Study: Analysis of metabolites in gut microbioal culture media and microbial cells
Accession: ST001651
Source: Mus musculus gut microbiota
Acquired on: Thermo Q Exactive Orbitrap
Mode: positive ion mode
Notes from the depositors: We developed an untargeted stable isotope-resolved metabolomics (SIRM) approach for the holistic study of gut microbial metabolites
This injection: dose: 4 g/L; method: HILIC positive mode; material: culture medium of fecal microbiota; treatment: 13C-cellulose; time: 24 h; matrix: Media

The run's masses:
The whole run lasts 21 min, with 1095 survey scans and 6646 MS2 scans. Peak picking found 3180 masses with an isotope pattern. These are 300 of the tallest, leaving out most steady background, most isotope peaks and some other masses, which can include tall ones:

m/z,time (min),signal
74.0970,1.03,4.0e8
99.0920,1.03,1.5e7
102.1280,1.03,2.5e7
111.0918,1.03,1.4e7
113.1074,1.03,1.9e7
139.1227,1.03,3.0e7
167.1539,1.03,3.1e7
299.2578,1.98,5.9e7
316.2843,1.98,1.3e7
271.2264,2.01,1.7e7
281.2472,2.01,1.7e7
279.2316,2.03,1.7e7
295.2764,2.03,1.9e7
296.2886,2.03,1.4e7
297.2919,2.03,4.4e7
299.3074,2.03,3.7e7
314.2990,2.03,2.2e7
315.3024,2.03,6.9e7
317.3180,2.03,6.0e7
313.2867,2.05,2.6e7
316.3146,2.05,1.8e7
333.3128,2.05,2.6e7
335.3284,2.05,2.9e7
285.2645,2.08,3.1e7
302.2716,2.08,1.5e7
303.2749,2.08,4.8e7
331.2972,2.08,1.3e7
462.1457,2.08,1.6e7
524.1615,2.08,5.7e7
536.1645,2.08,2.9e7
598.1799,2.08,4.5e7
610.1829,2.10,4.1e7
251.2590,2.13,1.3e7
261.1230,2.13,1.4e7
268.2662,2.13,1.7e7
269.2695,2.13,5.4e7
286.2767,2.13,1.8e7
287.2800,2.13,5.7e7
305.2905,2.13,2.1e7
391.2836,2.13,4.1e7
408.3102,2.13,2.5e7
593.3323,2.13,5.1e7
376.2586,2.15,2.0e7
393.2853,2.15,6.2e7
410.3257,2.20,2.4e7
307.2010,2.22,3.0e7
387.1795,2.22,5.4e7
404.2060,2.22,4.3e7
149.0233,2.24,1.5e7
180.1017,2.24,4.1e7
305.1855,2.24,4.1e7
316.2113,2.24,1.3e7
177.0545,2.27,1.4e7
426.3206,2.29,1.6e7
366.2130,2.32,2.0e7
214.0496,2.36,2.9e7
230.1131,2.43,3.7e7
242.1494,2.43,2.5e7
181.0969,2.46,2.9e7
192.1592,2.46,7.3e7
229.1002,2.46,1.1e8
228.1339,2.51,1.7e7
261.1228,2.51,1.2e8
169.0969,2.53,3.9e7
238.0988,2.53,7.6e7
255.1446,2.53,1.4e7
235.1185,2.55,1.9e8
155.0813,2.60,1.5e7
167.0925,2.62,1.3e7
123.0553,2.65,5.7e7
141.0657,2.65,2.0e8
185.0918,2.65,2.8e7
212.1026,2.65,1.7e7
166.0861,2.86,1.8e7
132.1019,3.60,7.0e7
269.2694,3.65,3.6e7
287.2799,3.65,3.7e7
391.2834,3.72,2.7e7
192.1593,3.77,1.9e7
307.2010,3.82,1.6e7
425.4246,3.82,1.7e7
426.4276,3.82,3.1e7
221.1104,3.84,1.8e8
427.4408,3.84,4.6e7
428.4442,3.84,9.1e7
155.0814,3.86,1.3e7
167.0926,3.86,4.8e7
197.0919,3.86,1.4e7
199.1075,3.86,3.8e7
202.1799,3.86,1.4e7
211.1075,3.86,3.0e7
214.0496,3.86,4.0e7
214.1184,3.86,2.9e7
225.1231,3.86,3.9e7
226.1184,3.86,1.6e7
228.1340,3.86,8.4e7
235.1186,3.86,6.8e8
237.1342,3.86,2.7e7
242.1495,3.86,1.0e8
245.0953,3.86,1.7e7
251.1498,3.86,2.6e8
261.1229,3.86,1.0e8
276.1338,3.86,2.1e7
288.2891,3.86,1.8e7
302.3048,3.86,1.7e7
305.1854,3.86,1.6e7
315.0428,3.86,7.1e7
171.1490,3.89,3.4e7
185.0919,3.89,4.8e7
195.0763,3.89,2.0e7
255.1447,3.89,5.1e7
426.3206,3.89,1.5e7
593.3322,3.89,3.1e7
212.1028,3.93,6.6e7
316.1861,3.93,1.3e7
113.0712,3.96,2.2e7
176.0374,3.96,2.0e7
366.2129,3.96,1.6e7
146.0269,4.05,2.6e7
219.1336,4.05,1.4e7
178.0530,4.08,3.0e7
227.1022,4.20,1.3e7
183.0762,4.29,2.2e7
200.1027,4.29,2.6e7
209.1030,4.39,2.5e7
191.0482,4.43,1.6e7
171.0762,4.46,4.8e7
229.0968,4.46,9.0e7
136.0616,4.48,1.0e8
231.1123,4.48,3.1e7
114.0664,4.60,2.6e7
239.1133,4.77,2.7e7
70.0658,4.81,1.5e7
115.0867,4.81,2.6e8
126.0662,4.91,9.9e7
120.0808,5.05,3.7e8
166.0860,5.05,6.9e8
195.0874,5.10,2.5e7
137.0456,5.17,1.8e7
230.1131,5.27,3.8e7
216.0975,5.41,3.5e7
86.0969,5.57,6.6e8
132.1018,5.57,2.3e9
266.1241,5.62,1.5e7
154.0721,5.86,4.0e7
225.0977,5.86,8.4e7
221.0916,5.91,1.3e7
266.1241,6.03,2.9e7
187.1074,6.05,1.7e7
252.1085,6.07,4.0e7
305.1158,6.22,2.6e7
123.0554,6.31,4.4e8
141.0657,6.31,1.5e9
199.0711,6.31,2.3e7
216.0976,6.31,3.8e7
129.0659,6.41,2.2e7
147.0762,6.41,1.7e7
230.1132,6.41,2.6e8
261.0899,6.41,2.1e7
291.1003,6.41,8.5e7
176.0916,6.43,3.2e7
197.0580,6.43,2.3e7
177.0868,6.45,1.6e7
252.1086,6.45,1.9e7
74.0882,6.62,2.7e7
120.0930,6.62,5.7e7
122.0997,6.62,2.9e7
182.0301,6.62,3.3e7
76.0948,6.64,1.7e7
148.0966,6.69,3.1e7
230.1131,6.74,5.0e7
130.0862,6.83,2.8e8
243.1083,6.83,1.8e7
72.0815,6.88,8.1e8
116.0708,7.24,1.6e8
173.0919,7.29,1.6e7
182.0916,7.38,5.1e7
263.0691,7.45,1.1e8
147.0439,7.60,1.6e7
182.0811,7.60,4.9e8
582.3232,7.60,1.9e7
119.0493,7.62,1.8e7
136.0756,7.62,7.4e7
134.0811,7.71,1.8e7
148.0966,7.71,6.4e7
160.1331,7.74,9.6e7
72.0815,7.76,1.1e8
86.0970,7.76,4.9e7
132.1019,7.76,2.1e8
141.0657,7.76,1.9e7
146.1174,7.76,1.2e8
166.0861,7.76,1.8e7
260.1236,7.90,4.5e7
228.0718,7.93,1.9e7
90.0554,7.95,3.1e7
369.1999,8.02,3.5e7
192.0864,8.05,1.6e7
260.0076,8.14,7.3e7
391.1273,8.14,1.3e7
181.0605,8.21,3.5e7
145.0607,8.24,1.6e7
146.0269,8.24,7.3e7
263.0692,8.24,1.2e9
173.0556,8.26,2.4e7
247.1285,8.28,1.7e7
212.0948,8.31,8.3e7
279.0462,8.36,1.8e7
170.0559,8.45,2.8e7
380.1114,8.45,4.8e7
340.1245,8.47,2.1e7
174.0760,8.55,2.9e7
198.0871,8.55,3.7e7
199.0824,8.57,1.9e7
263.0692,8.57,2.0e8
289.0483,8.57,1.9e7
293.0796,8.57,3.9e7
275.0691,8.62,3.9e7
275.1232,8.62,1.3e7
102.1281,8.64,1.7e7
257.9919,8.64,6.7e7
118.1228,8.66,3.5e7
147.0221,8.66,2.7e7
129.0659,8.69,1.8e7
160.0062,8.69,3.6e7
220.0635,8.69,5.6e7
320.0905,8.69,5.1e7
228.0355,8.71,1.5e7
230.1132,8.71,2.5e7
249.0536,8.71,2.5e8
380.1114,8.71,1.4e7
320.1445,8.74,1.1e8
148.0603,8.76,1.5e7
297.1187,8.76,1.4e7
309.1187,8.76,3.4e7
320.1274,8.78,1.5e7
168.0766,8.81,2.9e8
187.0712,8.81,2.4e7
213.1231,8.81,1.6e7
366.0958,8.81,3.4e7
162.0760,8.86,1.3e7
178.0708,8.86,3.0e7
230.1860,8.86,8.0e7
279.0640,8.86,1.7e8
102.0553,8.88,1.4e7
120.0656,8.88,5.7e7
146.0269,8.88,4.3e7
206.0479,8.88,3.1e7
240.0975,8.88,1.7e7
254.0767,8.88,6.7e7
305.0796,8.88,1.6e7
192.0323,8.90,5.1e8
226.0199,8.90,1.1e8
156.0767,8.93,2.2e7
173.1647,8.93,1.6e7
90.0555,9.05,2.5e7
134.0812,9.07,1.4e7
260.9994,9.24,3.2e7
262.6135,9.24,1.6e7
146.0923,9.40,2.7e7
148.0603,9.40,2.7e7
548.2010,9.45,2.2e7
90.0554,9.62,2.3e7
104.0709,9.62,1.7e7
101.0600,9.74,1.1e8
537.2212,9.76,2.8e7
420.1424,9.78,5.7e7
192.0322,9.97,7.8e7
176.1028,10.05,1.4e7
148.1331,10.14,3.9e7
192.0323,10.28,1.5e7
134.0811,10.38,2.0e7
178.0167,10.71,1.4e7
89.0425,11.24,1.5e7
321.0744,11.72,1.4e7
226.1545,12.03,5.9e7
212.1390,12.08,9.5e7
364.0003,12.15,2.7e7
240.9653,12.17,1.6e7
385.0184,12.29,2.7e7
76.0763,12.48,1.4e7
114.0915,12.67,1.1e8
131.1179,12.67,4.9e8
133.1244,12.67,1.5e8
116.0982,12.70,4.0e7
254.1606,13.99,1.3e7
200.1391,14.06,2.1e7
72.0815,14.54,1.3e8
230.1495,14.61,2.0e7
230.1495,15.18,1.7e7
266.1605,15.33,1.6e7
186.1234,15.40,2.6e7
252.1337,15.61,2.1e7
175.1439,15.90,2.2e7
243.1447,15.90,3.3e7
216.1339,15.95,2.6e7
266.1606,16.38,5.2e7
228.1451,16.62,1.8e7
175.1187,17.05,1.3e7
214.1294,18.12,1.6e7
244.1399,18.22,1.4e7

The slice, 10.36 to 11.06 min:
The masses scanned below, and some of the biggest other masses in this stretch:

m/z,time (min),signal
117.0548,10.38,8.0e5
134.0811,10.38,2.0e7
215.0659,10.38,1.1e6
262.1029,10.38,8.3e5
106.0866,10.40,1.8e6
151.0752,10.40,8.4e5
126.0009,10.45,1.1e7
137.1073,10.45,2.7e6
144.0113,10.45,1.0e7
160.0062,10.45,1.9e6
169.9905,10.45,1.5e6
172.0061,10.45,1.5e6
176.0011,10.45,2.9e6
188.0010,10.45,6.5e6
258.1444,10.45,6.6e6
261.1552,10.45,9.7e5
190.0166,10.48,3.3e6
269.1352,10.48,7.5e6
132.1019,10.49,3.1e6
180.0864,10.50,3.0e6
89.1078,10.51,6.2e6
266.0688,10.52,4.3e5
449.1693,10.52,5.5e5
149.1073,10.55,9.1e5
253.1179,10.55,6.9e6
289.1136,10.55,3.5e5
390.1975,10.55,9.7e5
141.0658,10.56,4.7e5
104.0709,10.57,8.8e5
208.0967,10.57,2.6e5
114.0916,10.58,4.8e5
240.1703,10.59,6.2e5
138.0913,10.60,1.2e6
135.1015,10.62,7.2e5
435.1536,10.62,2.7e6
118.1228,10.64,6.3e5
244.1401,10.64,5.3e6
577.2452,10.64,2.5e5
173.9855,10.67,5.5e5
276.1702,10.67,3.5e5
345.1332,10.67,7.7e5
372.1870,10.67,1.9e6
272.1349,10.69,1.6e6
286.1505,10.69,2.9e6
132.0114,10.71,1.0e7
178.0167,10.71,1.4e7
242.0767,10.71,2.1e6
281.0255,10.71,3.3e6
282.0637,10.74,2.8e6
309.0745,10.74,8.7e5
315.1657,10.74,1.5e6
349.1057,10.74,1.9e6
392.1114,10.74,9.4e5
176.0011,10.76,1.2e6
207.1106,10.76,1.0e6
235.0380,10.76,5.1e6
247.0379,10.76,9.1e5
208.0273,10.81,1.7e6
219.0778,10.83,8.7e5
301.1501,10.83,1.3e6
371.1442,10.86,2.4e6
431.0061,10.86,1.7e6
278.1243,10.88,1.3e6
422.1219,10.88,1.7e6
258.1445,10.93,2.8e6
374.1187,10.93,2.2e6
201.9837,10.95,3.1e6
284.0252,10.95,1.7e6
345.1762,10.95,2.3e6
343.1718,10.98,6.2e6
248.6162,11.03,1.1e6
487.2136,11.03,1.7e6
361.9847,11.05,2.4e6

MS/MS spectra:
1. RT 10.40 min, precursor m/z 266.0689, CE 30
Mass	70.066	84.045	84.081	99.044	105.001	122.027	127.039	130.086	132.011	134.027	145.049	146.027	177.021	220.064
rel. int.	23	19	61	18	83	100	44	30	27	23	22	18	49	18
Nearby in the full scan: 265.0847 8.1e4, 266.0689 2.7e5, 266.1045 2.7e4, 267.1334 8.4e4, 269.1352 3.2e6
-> C9H16NO6S+; most likely C9H15NO6S as [M+H]+. No structure assigned.
Fragment ions:
70.066 C4H8N+
84.045 C4H6NO+
84.081 C5H10N+
99.044 C5H7O2+
105.001 C3H5O2S+
122.027 C3H8NO2S+
127.039 C6H7O3+
130.086 C6H12NO2+
132.011 C4H6NO2S+
134.027 C4H8NO2S+
145.049 C6H9O4+
146.027 C5H8NO2S+
177.021 C6H9O4S+
220.064 C8H14NO4S+

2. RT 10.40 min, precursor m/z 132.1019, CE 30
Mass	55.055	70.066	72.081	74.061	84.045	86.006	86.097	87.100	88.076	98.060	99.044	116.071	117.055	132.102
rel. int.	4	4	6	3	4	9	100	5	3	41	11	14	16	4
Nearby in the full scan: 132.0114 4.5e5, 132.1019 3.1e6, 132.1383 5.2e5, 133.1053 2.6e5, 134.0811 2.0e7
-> C6H14NO2+; most likely C6H13NO2 as [M+H]+. No structure assigned. Likely class: Carboxylic acids and derivatives.
Structure candidates for C6H13NO2 [M+H]+, most likely first:
Leucine, CC(C)CC(N)C(=O)O, p=0.14
Isoleucine, CCC(C)C(N)C(=O)O, p=0.10
none of these, p=0.76
Fragment ions:
72.081 C4H10N+
84.045 C4H6NO+
86.097 C5H12N+
98.060 C5H8NO+
116.071 C5H10NO2+
132.102 C6H14NO2+ precursor

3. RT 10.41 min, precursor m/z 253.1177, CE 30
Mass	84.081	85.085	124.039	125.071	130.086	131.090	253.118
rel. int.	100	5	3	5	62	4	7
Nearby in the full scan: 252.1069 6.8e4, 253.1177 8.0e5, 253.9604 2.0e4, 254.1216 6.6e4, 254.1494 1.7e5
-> Ion formula C12H17N2O4+; adduct and structure open.
Structure candidates for C12H16N2O4 [M+H]+, most likely first:
NC(CCCC[n+]1cccc(C(=O)[O-])c1)C(=O)O (in silico), p=0.17
NC(CCCCNC1=CC(=O)C(=O)C=C1)C(=O)O (in silico), p=0.04
none of these, p=0.79
Fragment ions:
84.081 C5H10N+
125.071 C6H9N2O+
130.086 C6H12NO2+
253.118 C12H17N2O4+ precursor

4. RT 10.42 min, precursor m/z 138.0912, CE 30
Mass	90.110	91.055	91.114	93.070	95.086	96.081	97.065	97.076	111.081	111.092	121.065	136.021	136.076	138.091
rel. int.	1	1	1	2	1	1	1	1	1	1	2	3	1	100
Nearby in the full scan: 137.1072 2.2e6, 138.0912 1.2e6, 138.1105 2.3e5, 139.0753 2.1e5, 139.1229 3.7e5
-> Ion formula C8H12NO+; adduct and structure open.
Fragment ions:
91.055 C7H7+
93.070 C7H9+
95.086 C7H11+
96.081 C6H10N+
97.065 C6H9O+
111.081 C7H11O+
121.065 C8H9O+
138.091 C8H12NO+ precursor

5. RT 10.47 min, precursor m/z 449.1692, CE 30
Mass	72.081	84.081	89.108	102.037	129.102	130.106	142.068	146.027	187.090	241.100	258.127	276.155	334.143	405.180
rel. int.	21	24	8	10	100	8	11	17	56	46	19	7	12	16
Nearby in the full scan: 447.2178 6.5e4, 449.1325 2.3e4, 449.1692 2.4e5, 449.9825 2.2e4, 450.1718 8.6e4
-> Losses from the precursor: CO2 to 405.180. Ranked ion formulas (unconfirmed): C23H27F2N2O3S+ 0.66. Top candidate: [M+H]+ of C23H26F2N2O3S. Under C23H27F2N2O3S+: assigned ions: 405.180 C22H27F2N2OS+, 258.127 C19H16N+, 146.027 C5H8NO2S+, 129.102 C6H13N2O+, 102.037 C4H8NS+, 89.108 C4H13N2+, 84.081 C5H10N+, 72.081 C4H10N+. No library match.

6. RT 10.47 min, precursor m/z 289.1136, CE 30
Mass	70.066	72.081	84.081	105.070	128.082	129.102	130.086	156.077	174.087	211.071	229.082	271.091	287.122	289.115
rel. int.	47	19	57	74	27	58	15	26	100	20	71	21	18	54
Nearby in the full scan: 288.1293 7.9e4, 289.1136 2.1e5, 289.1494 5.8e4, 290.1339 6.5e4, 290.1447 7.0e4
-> Low-mass fragments fit 174.087 C6H12N3O3+, 156.077 C6H10N3O2+, 128.082 C5H10N3O+, 84.081 C5H10N+, 72.081 C4H10N+, 70.066 C4H8N+. Possible markers: 84.081 (lysine or pipecolate immonium), 70.066 (proline immonium). Formula: undetermined. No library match.

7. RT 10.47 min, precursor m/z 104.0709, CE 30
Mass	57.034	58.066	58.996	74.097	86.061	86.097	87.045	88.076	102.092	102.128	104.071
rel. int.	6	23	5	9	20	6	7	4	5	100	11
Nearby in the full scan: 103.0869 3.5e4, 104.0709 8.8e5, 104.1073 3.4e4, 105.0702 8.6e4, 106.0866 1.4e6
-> Ion formula probably C4H10NO2+. Some main peaks are unassigned, so the spectrum may be mixed.

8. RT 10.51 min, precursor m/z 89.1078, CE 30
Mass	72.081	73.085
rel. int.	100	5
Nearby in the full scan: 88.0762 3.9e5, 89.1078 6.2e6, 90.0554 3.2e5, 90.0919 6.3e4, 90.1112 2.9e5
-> C4H13N2+; most likely C4H12N2 as [M+H]+. No structure assigned.
Structure candidates for C4H12N2 [M+H]+, most likely first:
Putrescine, NCCCCN, p=0.08
1,1-Dimethylethylenediamine, CN(C)CCN, p=0.05
N-Ethylethylenediamine, CCNCCN, p=0.03
none of these, p=0.84
Fragment ions:
72.081 C4H10N+

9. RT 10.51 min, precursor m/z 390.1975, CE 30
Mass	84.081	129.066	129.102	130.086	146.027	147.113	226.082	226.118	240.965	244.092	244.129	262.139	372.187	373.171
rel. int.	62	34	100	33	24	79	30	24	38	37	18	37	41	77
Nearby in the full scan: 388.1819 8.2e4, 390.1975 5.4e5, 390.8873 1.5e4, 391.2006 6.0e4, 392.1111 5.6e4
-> Tentatively Gln-Asp-Lys, NCCCCC(NC(=O)C(CC(=O)O)NC(=O)C(N)CCC(N)=O)C(=O)O or a related isomer (C15H27N5O7, [M+H]+).
Structure candidates for C15H27N5O7 [M+H]+, most likely first:
Gln-Asp-Lys, NCCCCC(NC(=O)C(CC(=O)O)NC(=O)C(N)CCC(N)=O)C(=O)O, p=0.26
none of these, p=0.74
Fragment ions:
84.081 C5H10N+
129.066 C5H9N2O2+
129.102 C6H13N2O+
130.086 C6H12NO2+
147.113 C6H15N2O2+
226.082 C9H12N3O4+
226.118 C10H16N3O3+
244.092 C9H14N3O5+
244.129 C10H18N3O4+
262.139 C10H20N3O5+
372.187 C15H26N5O6+
373.171 C15H25N4O7+

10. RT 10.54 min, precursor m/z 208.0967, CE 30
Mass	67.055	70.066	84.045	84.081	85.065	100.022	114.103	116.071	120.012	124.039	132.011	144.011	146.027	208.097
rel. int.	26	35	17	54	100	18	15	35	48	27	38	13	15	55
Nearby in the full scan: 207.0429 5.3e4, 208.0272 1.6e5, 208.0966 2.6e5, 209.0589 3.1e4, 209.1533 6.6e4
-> C11H14NO3+; most likely C11H13NO3 as [M+H]+. No structure assigned.
Structure candidates for C11H13NO3 [M+H]+, most likely first:
thurfyl nicotinate, O=C(OCC1CCCO1)c1cccnc1, p=0.24
none of these, p=0.76
Fragment ions:
67.055 C5H7+
70.066 C4H8N+
84.045 C4H6NO+
84.081 C5H10N+
85.065 C5H9O+
116.071 C5H10NO2+
124.039 C6H6NO2+
208.097 C11H14NO3+ precursor

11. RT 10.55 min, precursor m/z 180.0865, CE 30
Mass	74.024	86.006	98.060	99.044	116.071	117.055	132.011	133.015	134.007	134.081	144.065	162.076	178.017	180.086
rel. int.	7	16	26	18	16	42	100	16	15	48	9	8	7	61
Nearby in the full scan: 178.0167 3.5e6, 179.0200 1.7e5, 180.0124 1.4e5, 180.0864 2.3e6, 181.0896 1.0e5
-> C6H14NO5+; most likely C6H13NO5 as [M+H]+. No structure assigned.
Fragment ions:
74.024 C2H4NO2+
98.060 C5H8NO+
99.044 C5H7O2+
116.071 C5H10NO2+
117.055 C5H9O3+
134.081 C5H12NO3+
144.065 C6H10NO3+
162.076 C6H12NO4+
180.086 C6H14NO5+ precursor

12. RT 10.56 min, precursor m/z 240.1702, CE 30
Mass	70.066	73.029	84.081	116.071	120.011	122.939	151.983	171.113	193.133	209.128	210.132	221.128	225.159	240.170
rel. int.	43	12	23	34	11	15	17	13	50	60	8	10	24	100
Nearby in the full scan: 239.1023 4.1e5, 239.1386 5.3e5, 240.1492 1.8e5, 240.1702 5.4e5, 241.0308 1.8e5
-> Ion formula probably C12H22N3O2+. This spectrum alone may not be enough to confirm it.
Fragment ions:
70.066 C4H8N+
73.029 C3H5O2+
84.081 C5H10N+
116.071 C5H10NO2+
171.113 C8H15N2O2+
193.133 C11H17N2O+
209.128 C11H17N2O2+
240.170 C12H22N3O2+ precursor

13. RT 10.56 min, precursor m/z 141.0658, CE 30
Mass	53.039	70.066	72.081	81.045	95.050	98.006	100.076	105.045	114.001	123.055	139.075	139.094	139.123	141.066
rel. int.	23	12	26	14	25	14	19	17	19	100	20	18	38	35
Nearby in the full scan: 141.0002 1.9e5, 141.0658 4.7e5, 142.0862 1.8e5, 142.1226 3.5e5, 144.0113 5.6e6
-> C6H9N2O2+; most likely C6H8N2O2 as [M+H]+. No structure assigned.

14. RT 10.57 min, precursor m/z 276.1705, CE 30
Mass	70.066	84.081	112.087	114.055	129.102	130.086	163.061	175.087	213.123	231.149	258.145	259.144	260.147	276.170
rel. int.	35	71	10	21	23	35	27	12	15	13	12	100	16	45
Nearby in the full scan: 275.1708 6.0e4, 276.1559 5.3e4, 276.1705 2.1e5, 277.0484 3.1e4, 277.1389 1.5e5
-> Ion formula probably C15H22N3O2+. This spectrum alone may not be enough to confirm it.
Structure candidates for C15H21N3O2 [M+H]+, most likely first:
3-(4-aminobutyl)-6-benzylpiperazine-2,5-dione, NCCCCC1NC(=O)C(Cc2ccccc2)NC1=O, p=0.28
none of these, p=0.72
Fragment ions:
70.066 C4H8N+
84.081 C5H10N+
112.087 C5H10N3+
114.055 C5H8NO2+
129.102 C6H13N2O+
130.086 C6H12NO2+
175.087 C10H11N2O+
231.149 C14H19N2O+
259.144 C15H19N2O2+
276.170 C15H22N3O2+ precursor

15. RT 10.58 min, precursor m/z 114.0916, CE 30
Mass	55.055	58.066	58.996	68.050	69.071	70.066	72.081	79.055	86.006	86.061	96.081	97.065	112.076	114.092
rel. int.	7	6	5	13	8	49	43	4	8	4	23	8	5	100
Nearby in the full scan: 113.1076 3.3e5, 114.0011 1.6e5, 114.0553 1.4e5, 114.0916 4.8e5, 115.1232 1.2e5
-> Ion formula C6H12NO+; adduct and structure open.
Fragment ions:
55.055 C4H7+
58.066 C3H8N+
68.050 C4H6N+
69.071 C5H9+
70.066 C4H8N+
72.081 C4H10N+
79.055 C6H7+
86.061 C4H8NO+
96.081 C6H10N+
97.065 C6H9O+
114.092 C6H12NO+ precursor

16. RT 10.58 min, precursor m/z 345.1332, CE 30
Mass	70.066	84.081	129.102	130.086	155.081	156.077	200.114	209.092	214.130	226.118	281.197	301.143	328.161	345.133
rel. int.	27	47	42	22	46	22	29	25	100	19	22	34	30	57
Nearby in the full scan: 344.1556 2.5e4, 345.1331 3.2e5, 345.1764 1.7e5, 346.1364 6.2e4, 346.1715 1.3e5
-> Losses from the precursor: CO2 to 301.143. Low-mass fragments fit 156.077 C6H10N3O2+, 84.081 C5H10N+, 70.066 C4H8N+. Possible markers: 84.081 (lysine or pipecolate immonium), 70.066 (proline immonium). Formula: undetermined. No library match.

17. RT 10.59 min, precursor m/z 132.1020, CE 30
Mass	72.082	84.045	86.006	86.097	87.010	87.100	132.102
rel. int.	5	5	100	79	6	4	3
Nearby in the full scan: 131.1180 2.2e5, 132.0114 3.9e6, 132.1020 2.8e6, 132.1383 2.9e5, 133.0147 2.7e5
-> Ion formula C6H14NO2+; adduct and structure open. Possibly formed in the source. The spectrum may be mixed.

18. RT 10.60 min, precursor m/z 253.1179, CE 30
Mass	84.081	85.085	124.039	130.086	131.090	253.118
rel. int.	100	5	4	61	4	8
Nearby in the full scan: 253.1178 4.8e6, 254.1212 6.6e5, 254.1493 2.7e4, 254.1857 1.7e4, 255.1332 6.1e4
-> Ion formula C12H17N2O4+; adduct and structure open.
Structure candidates for C12H16N2O4 [M+H]+, most likely first:
NC(CCCC[n+]1cccc(C(=O)[O-])c1)C(=O)O (in silico), p=0.17
NC(CCCCNC1=CC(=O)C(=O)C=C1)C(=O)O (in silico), p=0.04
none of these, p=0.79
Fragment ions:
84.081 C5H10N+
130.086 C6H12NO2+
253.118 C12H17N2O4+ precursor

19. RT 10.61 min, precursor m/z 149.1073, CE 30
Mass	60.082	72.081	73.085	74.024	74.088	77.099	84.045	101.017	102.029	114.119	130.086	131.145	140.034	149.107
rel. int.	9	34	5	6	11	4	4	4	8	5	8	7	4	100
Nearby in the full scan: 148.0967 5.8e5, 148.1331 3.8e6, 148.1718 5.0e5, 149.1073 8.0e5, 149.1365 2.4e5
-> Ion formula probably C9H13N2+.

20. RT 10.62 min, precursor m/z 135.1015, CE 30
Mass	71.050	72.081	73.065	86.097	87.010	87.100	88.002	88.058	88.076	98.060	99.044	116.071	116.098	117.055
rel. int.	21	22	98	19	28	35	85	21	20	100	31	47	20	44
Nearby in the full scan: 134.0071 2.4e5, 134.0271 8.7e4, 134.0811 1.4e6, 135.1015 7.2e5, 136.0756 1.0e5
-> Low-mass fragments fit 88.076 C4H10NO+, 86.097 C5H12N+, 73.065 C4H9O+, 72.081 C4H10N+. Possible markers: 86.097 (leucine or isoleucine immonium). Formula: undetermined. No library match.

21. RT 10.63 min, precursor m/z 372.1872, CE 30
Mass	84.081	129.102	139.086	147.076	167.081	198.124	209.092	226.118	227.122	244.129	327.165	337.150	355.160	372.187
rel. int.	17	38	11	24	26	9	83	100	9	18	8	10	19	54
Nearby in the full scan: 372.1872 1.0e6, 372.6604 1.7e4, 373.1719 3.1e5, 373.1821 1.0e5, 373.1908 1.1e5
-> Ion formula C15H26N5O6+; adduct and structure open.
Fragment ions:
84.081 C5H10N+
129.102 C6H13N2O+
139.086 C7H11N2O+
147.076 C5H11N2O3+
167.081 C8H11N2O2+
198.124 C9H16N3O2+
209.092 C10H13N2O3+
226.118 C10H16N3O3+
244.129 C10H18N3O4+
327.165 C14H23N4O5+
337.150 C15H21N4O5+
355.160 C15H23N4O6+
372.187 C15H26N5O6+ precursor

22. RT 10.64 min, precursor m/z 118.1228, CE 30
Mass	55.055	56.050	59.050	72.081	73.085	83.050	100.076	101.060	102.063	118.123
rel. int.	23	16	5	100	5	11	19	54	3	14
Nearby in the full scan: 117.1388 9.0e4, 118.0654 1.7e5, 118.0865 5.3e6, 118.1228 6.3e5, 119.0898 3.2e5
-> C6H16NO+; most likely C6H15NO as [M+H]+. No structure assigned.
Structure candidates for C6H15NO [M+H]+, most likely first:
N,N-Diethylethanolamine, CCN(CC)CCO, p=0.20
none of these, p=0.80
Fragment ions:
55.055 C4H7+
56.050 C3H6N+
59.050 C3H7O+
72.081 C4H10N+
118.123 C6H16NO+ precursor

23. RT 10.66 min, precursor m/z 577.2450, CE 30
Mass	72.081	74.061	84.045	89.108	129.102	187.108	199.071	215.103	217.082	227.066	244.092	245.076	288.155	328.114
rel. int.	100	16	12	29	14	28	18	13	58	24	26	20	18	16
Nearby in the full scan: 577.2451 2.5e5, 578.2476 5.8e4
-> C22H37N6O12+; most likely C22H36N6O12 as [M+H]+. No structure assigned. A better scan would help confirm this.
Fragment ions:
72.081 C4H10N+
74.061 C3H8NO+
84.045 C4H6NO+
89.108 C4H13N2+
129.102 C6H13N2O+
187.108 C8H15N2O3+
199.071 C8H11N2O4+
215.103 C9H15N2O4+
217.082 C8H13N2O5+
244.092 C9H14N3O5+
328.114 C13H18N3O7+

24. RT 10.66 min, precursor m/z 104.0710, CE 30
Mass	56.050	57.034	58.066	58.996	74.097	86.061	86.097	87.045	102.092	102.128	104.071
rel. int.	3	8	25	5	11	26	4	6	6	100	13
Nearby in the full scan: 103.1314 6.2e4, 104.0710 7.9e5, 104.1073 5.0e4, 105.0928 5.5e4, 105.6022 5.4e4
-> Ion formula probably C4H10NO2+. Some main peaks are unassigned, so the spectrum may be mixed.

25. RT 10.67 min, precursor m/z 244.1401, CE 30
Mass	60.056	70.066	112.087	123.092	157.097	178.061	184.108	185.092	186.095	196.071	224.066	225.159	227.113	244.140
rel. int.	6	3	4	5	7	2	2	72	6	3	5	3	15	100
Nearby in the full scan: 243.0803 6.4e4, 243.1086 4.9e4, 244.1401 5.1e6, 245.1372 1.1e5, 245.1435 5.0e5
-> C9H18N5O3+; most likely C9H17N5O3 as [M+H]+. No structure assigned. Likely class: Carboxylic acids and derivatives.
Structure candidates for C9H17N5O3 [M+H]+, most likely first:
N=C(N)NCCCC1NC(=O)C(CO)NC1=O (in silico), p=0.11
none of these, p=0.89
Fragment ions:
70.066 C4H8N+
112.087 C5H10N3+
123.092 C7H11N2+
157.097 C7H13N2O2+
185.092 C8H13N2O3+
227.113 C9H15N4O3+
244.140 C9H18N5O3+ precursor

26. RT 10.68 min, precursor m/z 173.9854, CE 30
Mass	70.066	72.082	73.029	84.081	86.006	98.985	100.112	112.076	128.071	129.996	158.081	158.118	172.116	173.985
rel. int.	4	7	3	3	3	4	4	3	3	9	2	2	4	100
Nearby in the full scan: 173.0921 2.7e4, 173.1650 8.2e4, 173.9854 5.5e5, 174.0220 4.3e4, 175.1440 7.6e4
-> Losses from the precursor: CO2 to 129.996. Formula: undetermined. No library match.

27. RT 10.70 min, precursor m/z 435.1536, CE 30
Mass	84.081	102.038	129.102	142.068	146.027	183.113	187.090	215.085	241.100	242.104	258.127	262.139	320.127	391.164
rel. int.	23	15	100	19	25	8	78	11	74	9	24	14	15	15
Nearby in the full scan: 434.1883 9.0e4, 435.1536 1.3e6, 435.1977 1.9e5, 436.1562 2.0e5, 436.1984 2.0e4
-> Losses from the precursor: CO2 to 391.164. Low-mass fragments fit 84.081 C5H10N+. Possible markers: 84.081 (lysine or pipecolate immonium). Ranked ion formulas (unconfirmed): C16H27N4O8S+ 0.11. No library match.

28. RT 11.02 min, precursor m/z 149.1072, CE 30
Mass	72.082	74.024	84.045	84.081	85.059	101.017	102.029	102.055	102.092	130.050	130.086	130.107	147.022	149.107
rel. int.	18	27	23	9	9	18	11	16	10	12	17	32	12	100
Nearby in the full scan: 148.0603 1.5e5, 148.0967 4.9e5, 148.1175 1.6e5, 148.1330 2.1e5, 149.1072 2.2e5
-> Low-mass fragments fit 84.081 C5H10N+, 72.082 C4H10N+. Possible markers: 84.081 (lysine or pipecolate immonium). Formula: undetermined. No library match.

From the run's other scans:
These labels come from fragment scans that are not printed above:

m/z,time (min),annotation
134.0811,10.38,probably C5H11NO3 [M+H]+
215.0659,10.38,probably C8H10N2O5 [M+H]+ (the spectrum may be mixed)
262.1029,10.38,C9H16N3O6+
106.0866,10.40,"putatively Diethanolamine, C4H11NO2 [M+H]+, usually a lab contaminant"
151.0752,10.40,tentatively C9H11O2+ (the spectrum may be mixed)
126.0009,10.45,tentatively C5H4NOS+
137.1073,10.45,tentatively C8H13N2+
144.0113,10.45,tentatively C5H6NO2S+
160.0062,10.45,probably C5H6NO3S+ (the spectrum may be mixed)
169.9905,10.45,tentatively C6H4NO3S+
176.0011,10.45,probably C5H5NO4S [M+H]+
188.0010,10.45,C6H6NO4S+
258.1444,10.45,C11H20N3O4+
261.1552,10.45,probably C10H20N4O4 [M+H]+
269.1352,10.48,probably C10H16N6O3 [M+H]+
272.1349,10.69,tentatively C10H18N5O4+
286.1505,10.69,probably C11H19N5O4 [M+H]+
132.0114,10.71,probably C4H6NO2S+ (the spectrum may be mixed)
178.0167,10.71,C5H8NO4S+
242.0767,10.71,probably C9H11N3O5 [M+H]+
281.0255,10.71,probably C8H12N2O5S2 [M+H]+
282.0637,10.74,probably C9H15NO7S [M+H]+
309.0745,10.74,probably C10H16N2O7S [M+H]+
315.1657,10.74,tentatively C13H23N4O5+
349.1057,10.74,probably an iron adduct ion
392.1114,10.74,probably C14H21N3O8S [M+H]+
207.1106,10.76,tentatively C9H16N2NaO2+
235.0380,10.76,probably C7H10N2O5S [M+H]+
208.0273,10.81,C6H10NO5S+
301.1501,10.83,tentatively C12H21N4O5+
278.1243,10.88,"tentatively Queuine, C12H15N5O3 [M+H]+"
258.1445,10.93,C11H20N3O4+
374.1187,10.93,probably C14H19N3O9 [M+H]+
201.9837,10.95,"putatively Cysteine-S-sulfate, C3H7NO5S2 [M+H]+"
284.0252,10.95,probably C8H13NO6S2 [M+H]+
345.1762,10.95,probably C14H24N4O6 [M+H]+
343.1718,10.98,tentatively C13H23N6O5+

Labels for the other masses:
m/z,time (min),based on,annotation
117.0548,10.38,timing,probably [M+H-NH3]+ of the molecule that gives 134.0811 (C5H11NO3)
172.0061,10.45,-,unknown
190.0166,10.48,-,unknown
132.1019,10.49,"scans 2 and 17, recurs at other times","probably C6H13NO2 [M+H]+ (perhaps background, or a peak's tail)"
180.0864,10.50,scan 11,probably C6H13NO5 [M+H]+
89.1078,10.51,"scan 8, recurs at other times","probably C4H12N2 [M+H]+ (perhaps background, or a peak's tail)"
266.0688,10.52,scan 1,probably C9H15NO6S [M+H]+
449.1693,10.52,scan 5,unknown
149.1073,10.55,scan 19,tentatively C9H13N2+
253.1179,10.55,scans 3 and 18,C12H17N2O4+
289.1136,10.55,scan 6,unknown
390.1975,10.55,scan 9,"tentatively Gln-Asp-Lys or an isomer, C15H27N5O7 [M+H]+"
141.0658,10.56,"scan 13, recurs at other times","probably C6H8N2O2 [M+H]+ (perhaps background, or a peak's tail)"
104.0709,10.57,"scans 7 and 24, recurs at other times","tentatively C4H10NO2+ (the spectrum may be mixed) (perhaps background, or a peak's tail)"
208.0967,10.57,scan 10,probably C11H13NO3 [M+H]+
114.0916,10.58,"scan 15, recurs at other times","C6H12NO+ (perhaps background, or a peak's tail)"
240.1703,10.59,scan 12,tentatively C12H22N3O2+
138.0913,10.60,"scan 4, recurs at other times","C8H12NO+ (perhaps background, or a peak's tail)"
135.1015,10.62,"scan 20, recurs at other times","unknown (perhaps background, or a peak's tail)"
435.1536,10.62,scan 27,unknown
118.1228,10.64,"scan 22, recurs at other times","probably C6H15NO [M+H]+ (perhaps background, or a peak's tail)"
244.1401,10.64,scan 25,probably C9H17N5O3 [M+H]+
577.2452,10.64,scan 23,probably C22H36N6O12 [M+H]+
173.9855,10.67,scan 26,unknown
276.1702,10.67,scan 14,tentatively C15H22N3O2+
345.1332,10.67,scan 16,unknown
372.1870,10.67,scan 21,C15H26N5O6+
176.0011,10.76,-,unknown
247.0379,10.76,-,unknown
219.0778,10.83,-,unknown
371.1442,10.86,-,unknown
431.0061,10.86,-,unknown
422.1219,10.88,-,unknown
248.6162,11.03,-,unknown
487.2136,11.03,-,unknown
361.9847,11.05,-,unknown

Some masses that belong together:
- At 10.38 min, 2 masses probably come from one molecule, C5H11NO3: 134.0811 [M+H]+ and 117.0548 [M+H-NH3]+.